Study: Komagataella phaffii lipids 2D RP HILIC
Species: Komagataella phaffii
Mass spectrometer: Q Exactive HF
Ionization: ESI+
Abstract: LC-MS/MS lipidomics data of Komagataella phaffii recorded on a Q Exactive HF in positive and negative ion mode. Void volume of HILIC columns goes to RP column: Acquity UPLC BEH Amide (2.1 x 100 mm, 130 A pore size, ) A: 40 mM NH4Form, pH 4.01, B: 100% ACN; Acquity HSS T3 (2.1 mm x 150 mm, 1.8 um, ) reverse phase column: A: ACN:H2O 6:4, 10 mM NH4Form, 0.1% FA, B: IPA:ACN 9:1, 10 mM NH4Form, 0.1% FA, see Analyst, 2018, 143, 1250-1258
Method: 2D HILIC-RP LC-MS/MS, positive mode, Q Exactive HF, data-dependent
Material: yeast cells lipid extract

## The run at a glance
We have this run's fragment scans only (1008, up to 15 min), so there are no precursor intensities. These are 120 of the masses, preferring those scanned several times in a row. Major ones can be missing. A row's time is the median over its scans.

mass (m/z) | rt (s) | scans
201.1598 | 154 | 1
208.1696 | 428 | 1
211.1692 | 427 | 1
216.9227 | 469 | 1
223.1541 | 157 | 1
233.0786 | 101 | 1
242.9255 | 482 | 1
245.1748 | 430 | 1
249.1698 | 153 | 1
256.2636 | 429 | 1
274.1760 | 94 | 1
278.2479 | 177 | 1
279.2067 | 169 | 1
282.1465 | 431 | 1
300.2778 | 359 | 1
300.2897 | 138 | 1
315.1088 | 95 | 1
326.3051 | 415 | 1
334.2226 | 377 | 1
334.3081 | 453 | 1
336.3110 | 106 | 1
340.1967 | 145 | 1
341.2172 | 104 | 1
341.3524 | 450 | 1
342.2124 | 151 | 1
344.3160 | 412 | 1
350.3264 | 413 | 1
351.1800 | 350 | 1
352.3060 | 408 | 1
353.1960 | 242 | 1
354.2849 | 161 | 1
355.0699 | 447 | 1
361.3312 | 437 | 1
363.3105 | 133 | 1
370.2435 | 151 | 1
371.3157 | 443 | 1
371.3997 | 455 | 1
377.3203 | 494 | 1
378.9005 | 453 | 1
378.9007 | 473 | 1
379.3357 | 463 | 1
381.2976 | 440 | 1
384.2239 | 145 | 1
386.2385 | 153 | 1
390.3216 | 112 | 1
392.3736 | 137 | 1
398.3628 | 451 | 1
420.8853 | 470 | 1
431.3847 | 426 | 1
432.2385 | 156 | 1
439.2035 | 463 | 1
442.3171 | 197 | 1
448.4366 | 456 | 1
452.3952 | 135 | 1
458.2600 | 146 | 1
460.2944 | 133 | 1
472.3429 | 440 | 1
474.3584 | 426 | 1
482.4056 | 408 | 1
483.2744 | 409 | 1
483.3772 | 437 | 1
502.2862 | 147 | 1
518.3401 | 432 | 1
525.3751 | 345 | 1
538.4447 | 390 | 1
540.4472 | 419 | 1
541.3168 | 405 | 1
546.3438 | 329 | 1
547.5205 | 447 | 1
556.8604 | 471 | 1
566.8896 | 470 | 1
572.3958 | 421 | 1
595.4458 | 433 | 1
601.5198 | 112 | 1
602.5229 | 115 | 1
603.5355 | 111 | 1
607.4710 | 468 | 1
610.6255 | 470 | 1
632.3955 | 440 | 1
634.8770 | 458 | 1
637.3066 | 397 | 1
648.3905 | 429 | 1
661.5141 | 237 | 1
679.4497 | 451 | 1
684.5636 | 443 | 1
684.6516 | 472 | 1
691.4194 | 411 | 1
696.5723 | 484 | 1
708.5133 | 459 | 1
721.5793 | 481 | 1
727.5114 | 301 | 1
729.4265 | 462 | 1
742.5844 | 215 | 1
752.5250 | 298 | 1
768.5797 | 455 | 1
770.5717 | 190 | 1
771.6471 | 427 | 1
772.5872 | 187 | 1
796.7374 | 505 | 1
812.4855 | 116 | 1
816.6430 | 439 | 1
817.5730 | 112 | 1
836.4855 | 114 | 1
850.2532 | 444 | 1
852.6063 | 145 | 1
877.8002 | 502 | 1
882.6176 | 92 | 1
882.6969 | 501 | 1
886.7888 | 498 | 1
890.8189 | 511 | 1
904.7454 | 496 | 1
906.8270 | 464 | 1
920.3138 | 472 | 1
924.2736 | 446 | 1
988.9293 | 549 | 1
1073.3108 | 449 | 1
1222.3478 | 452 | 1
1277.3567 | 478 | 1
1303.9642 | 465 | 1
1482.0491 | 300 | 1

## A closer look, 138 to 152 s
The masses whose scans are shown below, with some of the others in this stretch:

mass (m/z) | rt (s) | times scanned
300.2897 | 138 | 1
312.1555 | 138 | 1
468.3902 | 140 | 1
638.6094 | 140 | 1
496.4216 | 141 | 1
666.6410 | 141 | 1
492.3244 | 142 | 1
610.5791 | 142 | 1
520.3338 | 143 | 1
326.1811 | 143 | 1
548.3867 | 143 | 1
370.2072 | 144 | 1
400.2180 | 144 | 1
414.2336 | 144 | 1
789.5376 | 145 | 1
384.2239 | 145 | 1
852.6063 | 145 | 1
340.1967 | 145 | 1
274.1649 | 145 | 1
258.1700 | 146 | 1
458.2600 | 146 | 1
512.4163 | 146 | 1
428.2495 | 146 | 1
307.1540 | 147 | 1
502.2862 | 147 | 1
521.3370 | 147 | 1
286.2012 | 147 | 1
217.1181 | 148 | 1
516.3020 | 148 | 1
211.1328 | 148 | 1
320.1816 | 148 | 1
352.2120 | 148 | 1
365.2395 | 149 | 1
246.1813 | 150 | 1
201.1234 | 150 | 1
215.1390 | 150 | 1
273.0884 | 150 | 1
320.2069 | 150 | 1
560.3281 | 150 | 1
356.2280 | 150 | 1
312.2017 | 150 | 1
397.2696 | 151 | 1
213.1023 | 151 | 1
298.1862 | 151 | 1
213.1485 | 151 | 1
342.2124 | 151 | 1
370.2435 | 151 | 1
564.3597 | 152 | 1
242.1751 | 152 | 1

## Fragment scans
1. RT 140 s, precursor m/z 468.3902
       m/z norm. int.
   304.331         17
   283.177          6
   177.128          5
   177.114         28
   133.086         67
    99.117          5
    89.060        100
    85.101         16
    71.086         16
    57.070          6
[M+NH4]+ of C24H50O7; a weak lead is Hexaethylene glycol monododecyl ether, CCCCCCCCCCCCOCCOCCOCCOCCOCCOCCO or something close to it. (p = 0.54). Class: Organooxygen compounds.
Assigned peaks: 57.070: C4H9+ | 71.086: C5H11+ | 85.101: C6H13+ | 99.117: C7H15+ | 177.128: C12H17O+ | 283.177: C12H27O7+

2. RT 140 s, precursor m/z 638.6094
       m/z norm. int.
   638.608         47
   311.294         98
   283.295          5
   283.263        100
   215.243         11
Tentative composition C40H80NO4+. (p = 0.86).
Assigned peaks: 283.263: C18H35O2+ | 311.294: C20H39O2+ | 638.608: C40H80NO4+ (precursor)

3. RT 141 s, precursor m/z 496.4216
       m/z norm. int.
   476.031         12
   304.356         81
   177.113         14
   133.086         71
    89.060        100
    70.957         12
C26H58NO7+; most likely C26H54O7 as [M+NH4]+. No structure assigned. (p = 0.94). Class: Organooxygen compounds.
Structure candidates for C26H54O7 [M+NH4]+, most likely first: 3,6,9,12,15,18-Hexaoxadotriacontan-1-ol, CCCCCCCCCCCCCCOCCOCCOCCOCCOCCOCCO 0.46 | none of these 0.54

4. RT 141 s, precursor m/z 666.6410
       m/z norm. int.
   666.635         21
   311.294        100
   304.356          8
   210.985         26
Tentative composition C42H84NO4+. (p = 0.83). Class: Fatty Acyls.
Assigned peaks: 311.294: C20H39O2+ | 666.635: C42H84NO4+ (precursor)

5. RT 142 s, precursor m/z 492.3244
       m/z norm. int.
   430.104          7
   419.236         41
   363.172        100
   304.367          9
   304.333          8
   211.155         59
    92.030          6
Tentative composition C28H47NO4P+. (p = 0.70).
Assigned peaks: 363.172: C20H28O4P+ | 419.236: C24H36O4P+ (C4H11N lost)
Structure candidates for C28H43O4P [M+NH4]+, most likely first: bis(2,4-ditert-butylphenyl) hydrogen phosphate, CC(C)(C)c1ccc(OP(=O)(O)Oc2ccc(C(C)(C)C)cc2C(C)(C)C)c(C(C)(C)C)c1 0.46 | none of these 0.54

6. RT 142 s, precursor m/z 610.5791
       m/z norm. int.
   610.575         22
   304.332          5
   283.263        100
Tentative composition C38H76NO4+. (p = 0.82).
Assigned peaks: 283.263: C18H35O2+ | 610.575: C38H76NO4+ (precursor)
Structure candidates for C38H76NO4 [M]+, most likely first: bis(2-hexadecanoyloxyethyl)-dimethylazanium, CCCCCCCCCCCCCCCC(=O)OCC[N+](C)(C)CCOC(=O)CCCCCCCCCCCCCCC 0.36 | none of these 0.64

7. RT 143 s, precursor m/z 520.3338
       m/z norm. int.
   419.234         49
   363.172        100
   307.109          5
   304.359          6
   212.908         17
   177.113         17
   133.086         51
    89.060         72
Composition C22H50NO12+; not identified further.

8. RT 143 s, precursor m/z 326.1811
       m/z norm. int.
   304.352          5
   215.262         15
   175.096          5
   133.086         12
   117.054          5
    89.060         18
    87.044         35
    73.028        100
Tentative composition C13H28NO8+. (p = 0.64). Class: Carboxylic acids and derivatives.
Assigned peaks: 73.028: C3H5O2+ | 87.044: C4H7O2+ | 89.060: C4H9O2+ | 117.054: C5H9O3+ | 133.086: C6H13O3+ | 175.096: C8H15O4+
Structure candidates for C13H24O8 [M+NH4]+, most likely first: O=CCOCCOCCOCCOCCOCCOC=O (in silico) 0.10 | none of these 0.90

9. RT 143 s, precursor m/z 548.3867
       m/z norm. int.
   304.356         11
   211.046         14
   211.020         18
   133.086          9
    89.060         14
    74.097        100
By mass alone: 133.086 C6H13O3+, 89.060 C4H9O2+, 74.097 C4H12N+. No confident formula. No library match.

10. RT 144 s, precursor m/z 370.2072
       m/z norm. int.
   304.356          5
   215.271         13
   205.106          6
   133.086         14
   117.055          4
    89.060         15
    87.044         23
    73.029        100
C15H32NO9+; most likely C15H28O9 as [M+NH4]+. No structure assigned. (p = 0.77).
Assigned peaks: 73.029: C3H5O2+ | 87.044: C4H7O2+ | 89.060: C4H9O2+ | 117.055: C5H9O3+ | 133.086: C6H13O3+ | 205.106: C9H17O5+

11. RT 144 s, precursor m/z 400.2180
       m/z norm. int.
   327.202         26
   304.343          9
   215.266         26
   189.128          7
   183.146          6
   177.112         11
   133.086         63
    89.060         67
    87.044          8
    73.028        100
Tentative composition C16H34NO10+. (p = 0.65).
Assigned peaks: 73.028: C3H5O2+ | 87.044: C4H7O2+ | 89.060: C4H9O2+ | 133.086: C6H13O3+ | 177.112: C8H17O4+ | 189.128: C13H17O+ | 327.202: C14H31O8+ (C2H3NO2 lost)
Structure candidates for C16H30O10 [M+NH4]+, most likely first: O=C(O)CCOCCOCCOCCOCCOCCOCCC(=O)O 0.38 | O=COCCOCCOCCOCCOCCOCCOCCOC=O (in silico) 0.03 | none of these 0.59

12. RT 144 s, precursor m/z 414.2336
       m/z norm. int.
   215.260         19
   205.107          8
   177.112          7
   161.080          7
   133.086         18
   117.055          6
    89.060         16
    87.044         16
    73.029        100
C17H36NO10+; most likely C17H32O10 as [M+NH4]+. No structure assigned. (p = 0.93).
Assigned peaks: 73.029: C3H5O2+ | 87.044: C4H7O2+ | 89.060: C4H9O2+ | 117.055: C5H9O3+ | 133.086: C6H13O3+ | 161.080: C7H13O4+ | 177.112: C8H17O4+ | 205.107: C9H17O5+

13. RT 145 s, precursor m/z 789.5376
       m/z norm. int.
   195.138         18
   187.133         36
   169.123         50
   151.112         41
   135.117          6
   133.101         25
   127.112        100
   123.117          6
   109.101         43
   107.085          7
By mass alone: 169.123 C10H17O2+, 151.112 C10H15O+, 135.117 C10H15+, 133.101 C10H13+, 127.112 C8H15O+, 123.117 C9H15+, 109.101 C8H13+, 107.085 C8H11+. No confident formula. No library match.

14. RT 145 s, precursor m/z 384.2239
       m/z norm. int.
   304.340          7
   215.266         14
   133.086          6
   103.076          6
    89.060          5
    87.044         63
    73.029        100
Ranked ion formulas (unconfirmed): C16H34NO9+ 0.67. The first would be C16H30O9 as [M+NH4]+. Under C16H34NO9+: assigned ions: 133.086 C6H13O3+, 103.076 C5H11O2+, 89.060 C4H9O2+, 87.044 C4H7O2+, 73.029 C3H5O2+. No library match.

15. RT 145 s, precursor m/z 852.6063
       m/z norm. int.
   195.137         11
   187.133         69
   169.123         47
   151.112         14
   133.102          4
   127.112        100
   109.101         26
By mass alone: 169.123 C10H17O2+, 151.112 C10H15O+, 127.112 C8H15O+, 109.101 C8H13+. No confident formula. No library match.

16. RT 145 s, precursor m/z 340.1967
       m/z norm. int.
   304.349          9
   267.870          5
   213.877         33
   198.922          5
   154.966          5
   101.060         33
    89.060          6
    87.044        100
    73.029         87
C14H30NO8+; most likely C14H26O8 as [M+NH4]+. No structure assigned. (p = 0.79).
Assigned peaks: 73.029: C3H5O2+ | 87.044: C4H7O2+ | 89.060: C4H9O2+ | 101.060: C5H9O2+
Structure candidates for C14H26O8 [M+NH4]+, most likely first: CC(=O)OCCOCCOCCOCCOCCOC(C)=O 0.13 | O=CCOCCOCCOCCOCCOCCOCC=O 0.06 | CCOC(=O)CCOCCOCCOCCOCCC(=O)O 0.05 | O=C(O)CCOCCOCCOCCOCCC1OCCO1 0.04 | none of these 0.72

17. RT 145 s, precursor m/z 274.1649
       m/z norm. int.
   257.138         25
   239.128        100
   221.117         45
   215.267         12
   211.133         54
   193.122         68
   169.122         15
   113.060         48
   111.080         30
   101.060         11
Composition C13H24NO5+; not identified further. (p = 1.00).
Assigned peaks: 101.060: C5H9O2+ | 111.080: C7H11O+ | 113.060: C6H9O2+ | 169.122: C10H17O2+ | 193.122: C12H17O2+ | 211.133: C12H19O3+ (CH5NO2 lost) | 221.117: C13H17O3+ (2 H2O + NH3 lost) | 239.128: C13H19O4+ (H2O + NH3 lost) | 257.138: C13H21O5+ (NH3 lost)

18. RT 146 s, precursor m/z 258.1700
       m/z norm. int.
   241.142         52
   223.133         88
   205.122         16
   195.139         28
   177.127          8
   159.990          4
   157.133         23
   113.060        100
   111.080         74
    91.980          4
Composition C13H24NO4+; not identified further. (p = 1.00). Class: Lactones.
Assigned peaks: 111.080: C7H11O+ | 113.060: C6H9O2+ | 177.127: C12H17O+ | 195.139: C12H19O2+ (CH5NO2 lost) | 205.122: C13H17O2+ (2 H2O + NH3 lost) | 223.133: C13H19O3+ (H2O + NH3 lost) | 241.142: C13H21O4+ (NH3 lost)

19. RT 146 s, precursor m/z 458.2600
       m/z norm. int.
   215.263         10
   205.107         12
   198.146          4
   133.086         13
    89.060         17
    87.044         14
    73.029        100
C19H40NO11+; most likely C19H36O11 as [M+NH4]+. No structure assigned. (p = 0.94).
Assigned peaks: 73.029: C3H5O2+ | 87.044: C4H7O2+ | 89.060: C4H9O2+ | 133.086: C6H13O3+ | 205.107: C9H17O5+

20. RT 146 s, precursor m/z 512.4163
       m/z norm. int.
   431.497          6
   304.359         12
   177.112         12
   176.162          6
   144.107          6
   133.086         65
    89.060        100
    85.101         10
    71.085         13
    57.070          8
C26H58NO8+; most likely C26H54O8 as [M+NH4]+. No structure assigned. (p = 0.91). Class: Organooxygen compounds.
Assigned peaks: 57.070: C4H9+ | 71.085: C5H11+ | 85.101: C6H13+ | 89.060: C4H9O2+ | 133.086: C6H13O3+ | 177.112: C8H17O4+
Structure candidates for C26H54O8 [M+NH4]+, most likely first: Dodecylheptaglycol, CCCCCCCCCCCCOCCOCCOCCOCCOCCOCCOCCO 0.32 | CCCCCCCCCCC(C)OCCOCCOCCOCCOCCOCCOCCO (in silico) 0.04 | none of these 0.64

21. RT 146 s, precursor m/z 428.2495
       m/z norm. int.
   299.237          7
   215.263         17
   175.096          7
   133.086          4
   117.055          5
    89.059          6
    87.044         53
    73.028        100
Ranked ion formulas (unconfirmed): C18H38NO10+ 0.79. The first would be C18H34O10 as [M+NH4]+. Under C18H38NO10+: peaks explained: 175.096 C8H15O4+, 133.086 C6H13O3+, 117.055 C5H9O3+, 89.059 C4H9O2+, 87.044 C4H7O2+, 73.028 C3H5O2+. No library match.

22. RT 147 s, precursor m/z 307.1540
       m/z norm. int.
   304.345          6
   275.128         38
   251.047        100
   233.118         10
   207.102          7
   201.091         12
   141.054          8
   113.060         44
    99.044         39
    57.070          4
Tentative composition C17H23O5+. The call may need more than this one scan. (p = 0.64).
Assigned peaks: 57.070: C4H9+ | 99.044: C5H7O2+ | 113.060: C6H9O2+ | 141.054: C7H9O3+ | 201.091: C13H13O2+ | 207.102: C12H15O3+ | 233.118: C14H17O3+ (C3H6O2 lost) | 275.128: C16H19O4+ (CH4O lost)

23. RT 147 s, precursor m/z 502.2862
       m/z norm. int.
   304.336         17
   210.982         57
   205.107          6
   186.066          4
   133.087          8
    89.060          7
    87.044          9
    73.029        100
By mass alone: 89.060 C4H9O2+, 87.044 C4H7O2+, 73.029 C3H5O2+. No confident formula. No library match.

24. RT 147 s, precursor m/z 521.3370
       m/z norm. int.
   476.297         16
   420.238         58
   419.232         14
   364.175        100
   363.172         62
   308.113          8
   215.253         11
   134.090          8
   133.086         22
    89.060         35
Tentative composition C22H50NO12+. What was isolated is the M+1 isotope of that ion.

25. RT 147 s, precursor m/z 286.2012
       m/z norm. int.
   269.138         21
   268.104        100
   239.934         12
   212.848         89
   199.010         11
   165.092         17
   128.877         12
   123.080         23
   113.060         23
Tentative composition C15H28NO4+.

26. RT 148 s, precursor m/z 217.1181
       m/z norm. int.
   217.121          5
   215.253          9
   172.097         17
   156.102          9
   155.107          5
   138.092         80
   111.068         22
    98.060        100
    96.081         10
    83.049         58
Tentative composition C9H17N2O4+. The call may need more than this one scan. (p = 0.76).
Assigned peaks: 83.049: C5H7O+ | 96.081: C6H10N+ | 98.060: C5H8NO+ | 138.092: C8H12NO+ (CH5NO3 lost) | 156.102: C8H14NO2+ (CH3NO2 lost) | 172.097: C8H14NO3+ (CH3NO lost) | 217.121: C9H17N2O4+ (precursor)

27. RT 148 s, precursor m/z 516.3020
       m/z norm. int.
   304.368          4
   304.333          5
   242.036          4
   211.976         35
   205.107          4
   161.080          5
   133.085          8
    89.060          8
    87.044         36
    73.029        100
Tentative composition C22H46NO12+. The call may need more than this one scan. (p = 0.70).
Assigned peaks: 73.029: C3H5O2+ | 87.044: C4H7O2+ | 89.060: C4H9O2+ | 133.085: C6H13O3+ | 161.080: C7H13O4+ | 205.107: C9H17O5+

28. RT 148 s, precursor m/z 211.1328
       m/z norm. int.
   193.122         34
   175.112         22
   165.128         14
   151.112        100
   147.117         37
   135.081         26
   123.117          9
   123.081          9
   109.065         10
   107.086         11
Composition C12H19O3+; not identified further. (p = 1.00).
Assigned peaks: 107.086: C8H11+ | 109.065: C7H9O+ | 123.081: C8H11O+ (C4H8O2 lost) | 123.117: C9H15+ (C3H4O3 lost) | 135.081: C9H11O+ (C3H8O2 lost) | 147.117: C11H15+ (CH2O2 + H2O lost) | 151.112: C10H15O+ (C2H4O2 lost) | 165.128: C11H17O+ (CH2O2 lost) | 175.112: C12H15O+ (2 H2O lost) | 193.122: C12H17O2+ (H2O lost)

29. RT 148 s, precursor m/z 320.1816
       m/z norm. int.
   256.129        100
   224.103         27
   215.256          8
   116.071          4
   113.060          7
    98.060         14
Ranked ion formulas (unconfirmed): C13H26N3O6+ 0.73; C15H31NO2PS+ 0.15. The first would be C13H25N3O6 as [M+H]+. Under C13H26N3O6+: fragments: 256.129 C11H18N3O4+, 224.103 C10H14N3O3+, 116.071 C5H10NO2+, 113.060 C6H9O2+, 98.060 C5H8NO+. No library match.

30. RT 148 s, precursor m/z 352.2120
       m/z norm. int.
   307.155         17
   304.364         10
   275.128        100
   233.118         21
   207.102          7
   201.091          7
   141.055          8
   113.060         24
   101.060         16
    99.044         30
Tentative composition C19H30NO5+. (p = 0.72).
Assigned peaks: 99.044: C5H7O2+ | 101.060: C5H9O2+ | 113.060: C6H9O2+ | 141.055: C7H9O3+ | 207.102: C12H15O3+ | 233.118: C14H17O3+ | 275.128: C16H19O4+ | 307.155: C17H23O5+ (C2H7N lost)

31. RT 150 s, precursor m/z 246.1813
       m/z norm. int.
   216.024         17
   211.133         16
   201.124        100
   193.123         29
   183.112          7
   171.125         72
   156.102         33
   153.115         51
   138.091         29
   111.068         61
Neutral losses: C2H7N to 201.124. Ranked ion formulas (unconfirmed): C11H24N3O3+ 0.67. The first would be C11H23N3O3 as [M+H]+. Under C11H24N3O3+: fragment formulas: 201.124 C9H17N2O3+, 183.112 C9H15N2O2+, 156.102 C8H14NO2+, 138.091 C8H12NO+. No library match.

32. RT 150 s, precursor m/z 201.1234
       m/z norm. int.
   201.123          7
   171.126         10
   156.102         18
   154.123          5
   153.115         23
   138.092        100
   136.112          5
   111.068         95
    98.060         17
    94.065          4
Tentative composition C9H17N2O3+. (p = 0.84).
Assigned peaks: 94.065: C6H8N+ | 98.060: C5H8NO+ | 138.092: C8H12NO+ (CH5NO2 lost) | 156.102: C8H14NO2+ (CH3NO lost) | 201.123: C9H17N2O3+ (precursor)

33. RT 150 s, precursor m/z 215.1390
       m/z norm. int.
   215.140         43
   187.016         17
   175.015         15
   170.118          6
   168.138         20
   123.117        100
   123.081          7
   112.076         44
Tentative composition C10H19N2O3+. The call may need more than this one scan. (p = 0.67).
Assigned peaks: 112.076: C6H10NO+ | 123.081: C8H11O+ (C2H8N2O2 lost) | 123.117: C9H15+ (CH4N2O3 lost) | 170.118: C9H16NO2+ (CH3NO lost) | 215.140: C10H19N2O3+ (precursor)

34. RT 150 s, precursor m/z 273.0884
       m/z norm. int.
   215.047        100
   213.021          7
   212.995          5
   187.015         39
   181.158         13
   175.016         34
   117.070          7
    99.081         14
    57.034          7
Tentative composition C12H18O5P+. (p = 0.78).
Assigned peaks: 57.034: C3H5O+ | 99.081: C6H11O+ | 117.070: C9H9+ | 175.016: C6H8O4P+ (C6H10O lost) | 187.015: C7H8O4P+ (C5H10O lost) | 215.047: C9H12O4P+ (C3H6O lost)

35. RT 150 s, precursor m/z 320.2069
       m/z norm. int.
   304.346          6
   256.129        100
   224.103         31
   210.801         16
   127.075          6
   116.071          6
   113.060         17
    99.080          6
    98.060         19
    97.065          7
Tentative composition C15H30NO6+. Another ion of the same compound would help confirm this. (p = 0.79).
Assigned peaks: 97.065: C6H9O+ | 98.060: C5H8NO+ | 99.080: C6H11O+ | 113.060: C6H9O2+ | 116.071: C5H10NO2+ | 127.075: C7H11O2+ | 256.129: C13H20O5+•

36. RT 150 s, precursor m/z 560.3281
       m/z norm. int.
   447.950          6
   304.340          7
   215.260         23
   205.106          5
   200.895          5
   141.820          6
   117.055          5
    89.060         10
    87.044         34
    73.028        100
By mass alone: 89.060 C4H9O2+, 87.044 C4H7O2+, 73.028 C3H5O2+. Ranked ion formulas (unconfirmed): C24H50NO13+ 0.21. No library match.

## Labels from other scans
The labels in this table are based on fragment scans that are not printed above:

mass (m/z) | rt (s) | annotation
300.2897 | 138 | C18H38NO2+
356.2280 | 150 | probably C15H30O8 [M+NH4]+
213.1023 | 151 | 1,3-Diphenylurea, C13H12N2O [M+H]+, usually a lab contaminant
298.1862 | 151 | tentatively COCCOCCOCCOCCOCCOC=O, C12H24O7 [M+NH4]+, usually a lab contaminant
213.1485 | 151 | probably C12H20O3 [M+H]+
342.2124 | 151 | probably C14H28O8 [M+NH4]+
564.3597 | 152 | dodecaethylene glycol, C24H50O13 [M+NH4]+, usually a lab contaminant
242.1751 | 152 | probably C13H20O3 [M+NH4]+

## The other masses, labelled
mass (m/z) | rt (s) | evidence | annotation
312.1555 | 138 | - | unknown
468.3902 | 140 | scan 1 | tentatively Hexaethylene glycol monododecyl ether or an isomer, C24H50O7 [M+NH4]+, usually a lab contaminant
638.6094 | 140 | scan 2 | tentatively C40H80NO4+
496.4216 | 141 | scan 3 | probably C26H54O7 [M+NH4]+
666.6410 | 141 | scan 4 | tentatively C42H84NO4+
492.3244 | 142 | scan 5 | tentatively C28H47NO4P+
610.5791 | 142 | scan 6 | tentatively C38H76NO4+
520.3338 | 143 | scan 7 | probably C22H50NO12+
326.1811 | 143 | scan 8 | tentatively C13H28NO8+, in a PEG-type series, so probably a contaminant
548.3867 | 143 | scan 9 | unknown
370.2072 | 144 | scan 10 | probably C15H28O9 [M+NH4]+, in a PEG-type series, so probably a contaminant
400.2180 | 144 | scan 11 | tentatively C16H34NO10+
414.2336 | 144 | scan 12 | probably C17H32O10 [M+NH4]+, in a PEG-type series, so probably a contaminant
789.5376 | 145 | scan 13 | unknown
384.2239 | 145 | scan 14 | unknown
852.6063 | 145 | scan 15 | unknown
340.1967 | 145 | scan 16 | probably C14H26O8 [M+NH4]+
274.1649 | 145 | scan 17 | C13H24NO5+
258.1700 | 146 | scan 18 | C13H24NO4+
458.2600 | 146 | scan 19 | probably C19H36O11 [M+NH4]+, in a PEG-type series, so probably a contaminant
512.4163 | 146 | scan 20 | probably C26H54O8 [M+NH4]+, in a PEG-type series, so probably a contaminant
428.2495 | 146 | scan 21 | unknown
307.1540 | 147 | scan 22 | tentatively C17H23O5+
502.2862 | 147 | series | probably an ethoxylated polymer, one of a series with steps of C2H4O
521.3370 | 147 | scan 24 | perhaps an isotope peak of C22H50NO12+
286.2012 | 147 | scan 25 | tentatively C15H28NO4+
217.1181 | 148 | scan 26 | tentatively C9H17N2O4+
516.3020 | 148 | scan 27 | tentatively C22H46NO12+
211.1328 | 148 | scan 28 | C12H19O3+
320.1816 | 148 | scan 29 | unknown
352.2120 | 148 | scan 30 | tentatively C19H30NO5+
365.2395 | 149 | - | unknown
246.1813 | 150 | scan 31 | unknown
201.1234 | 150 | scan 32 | tentatively C9H17N2O3+
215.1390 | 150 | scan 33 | tentatively C10H19N2O3+
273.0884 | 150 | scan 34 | tentatively C12H18O5P+
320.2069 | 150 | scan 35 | tentatively C15H30NO6+
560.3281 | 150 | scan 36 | unknown
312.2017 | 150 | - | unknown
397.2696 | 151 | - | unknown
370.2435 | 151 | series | probably an ethoxylated polymer, one of a series with steps of C2H4O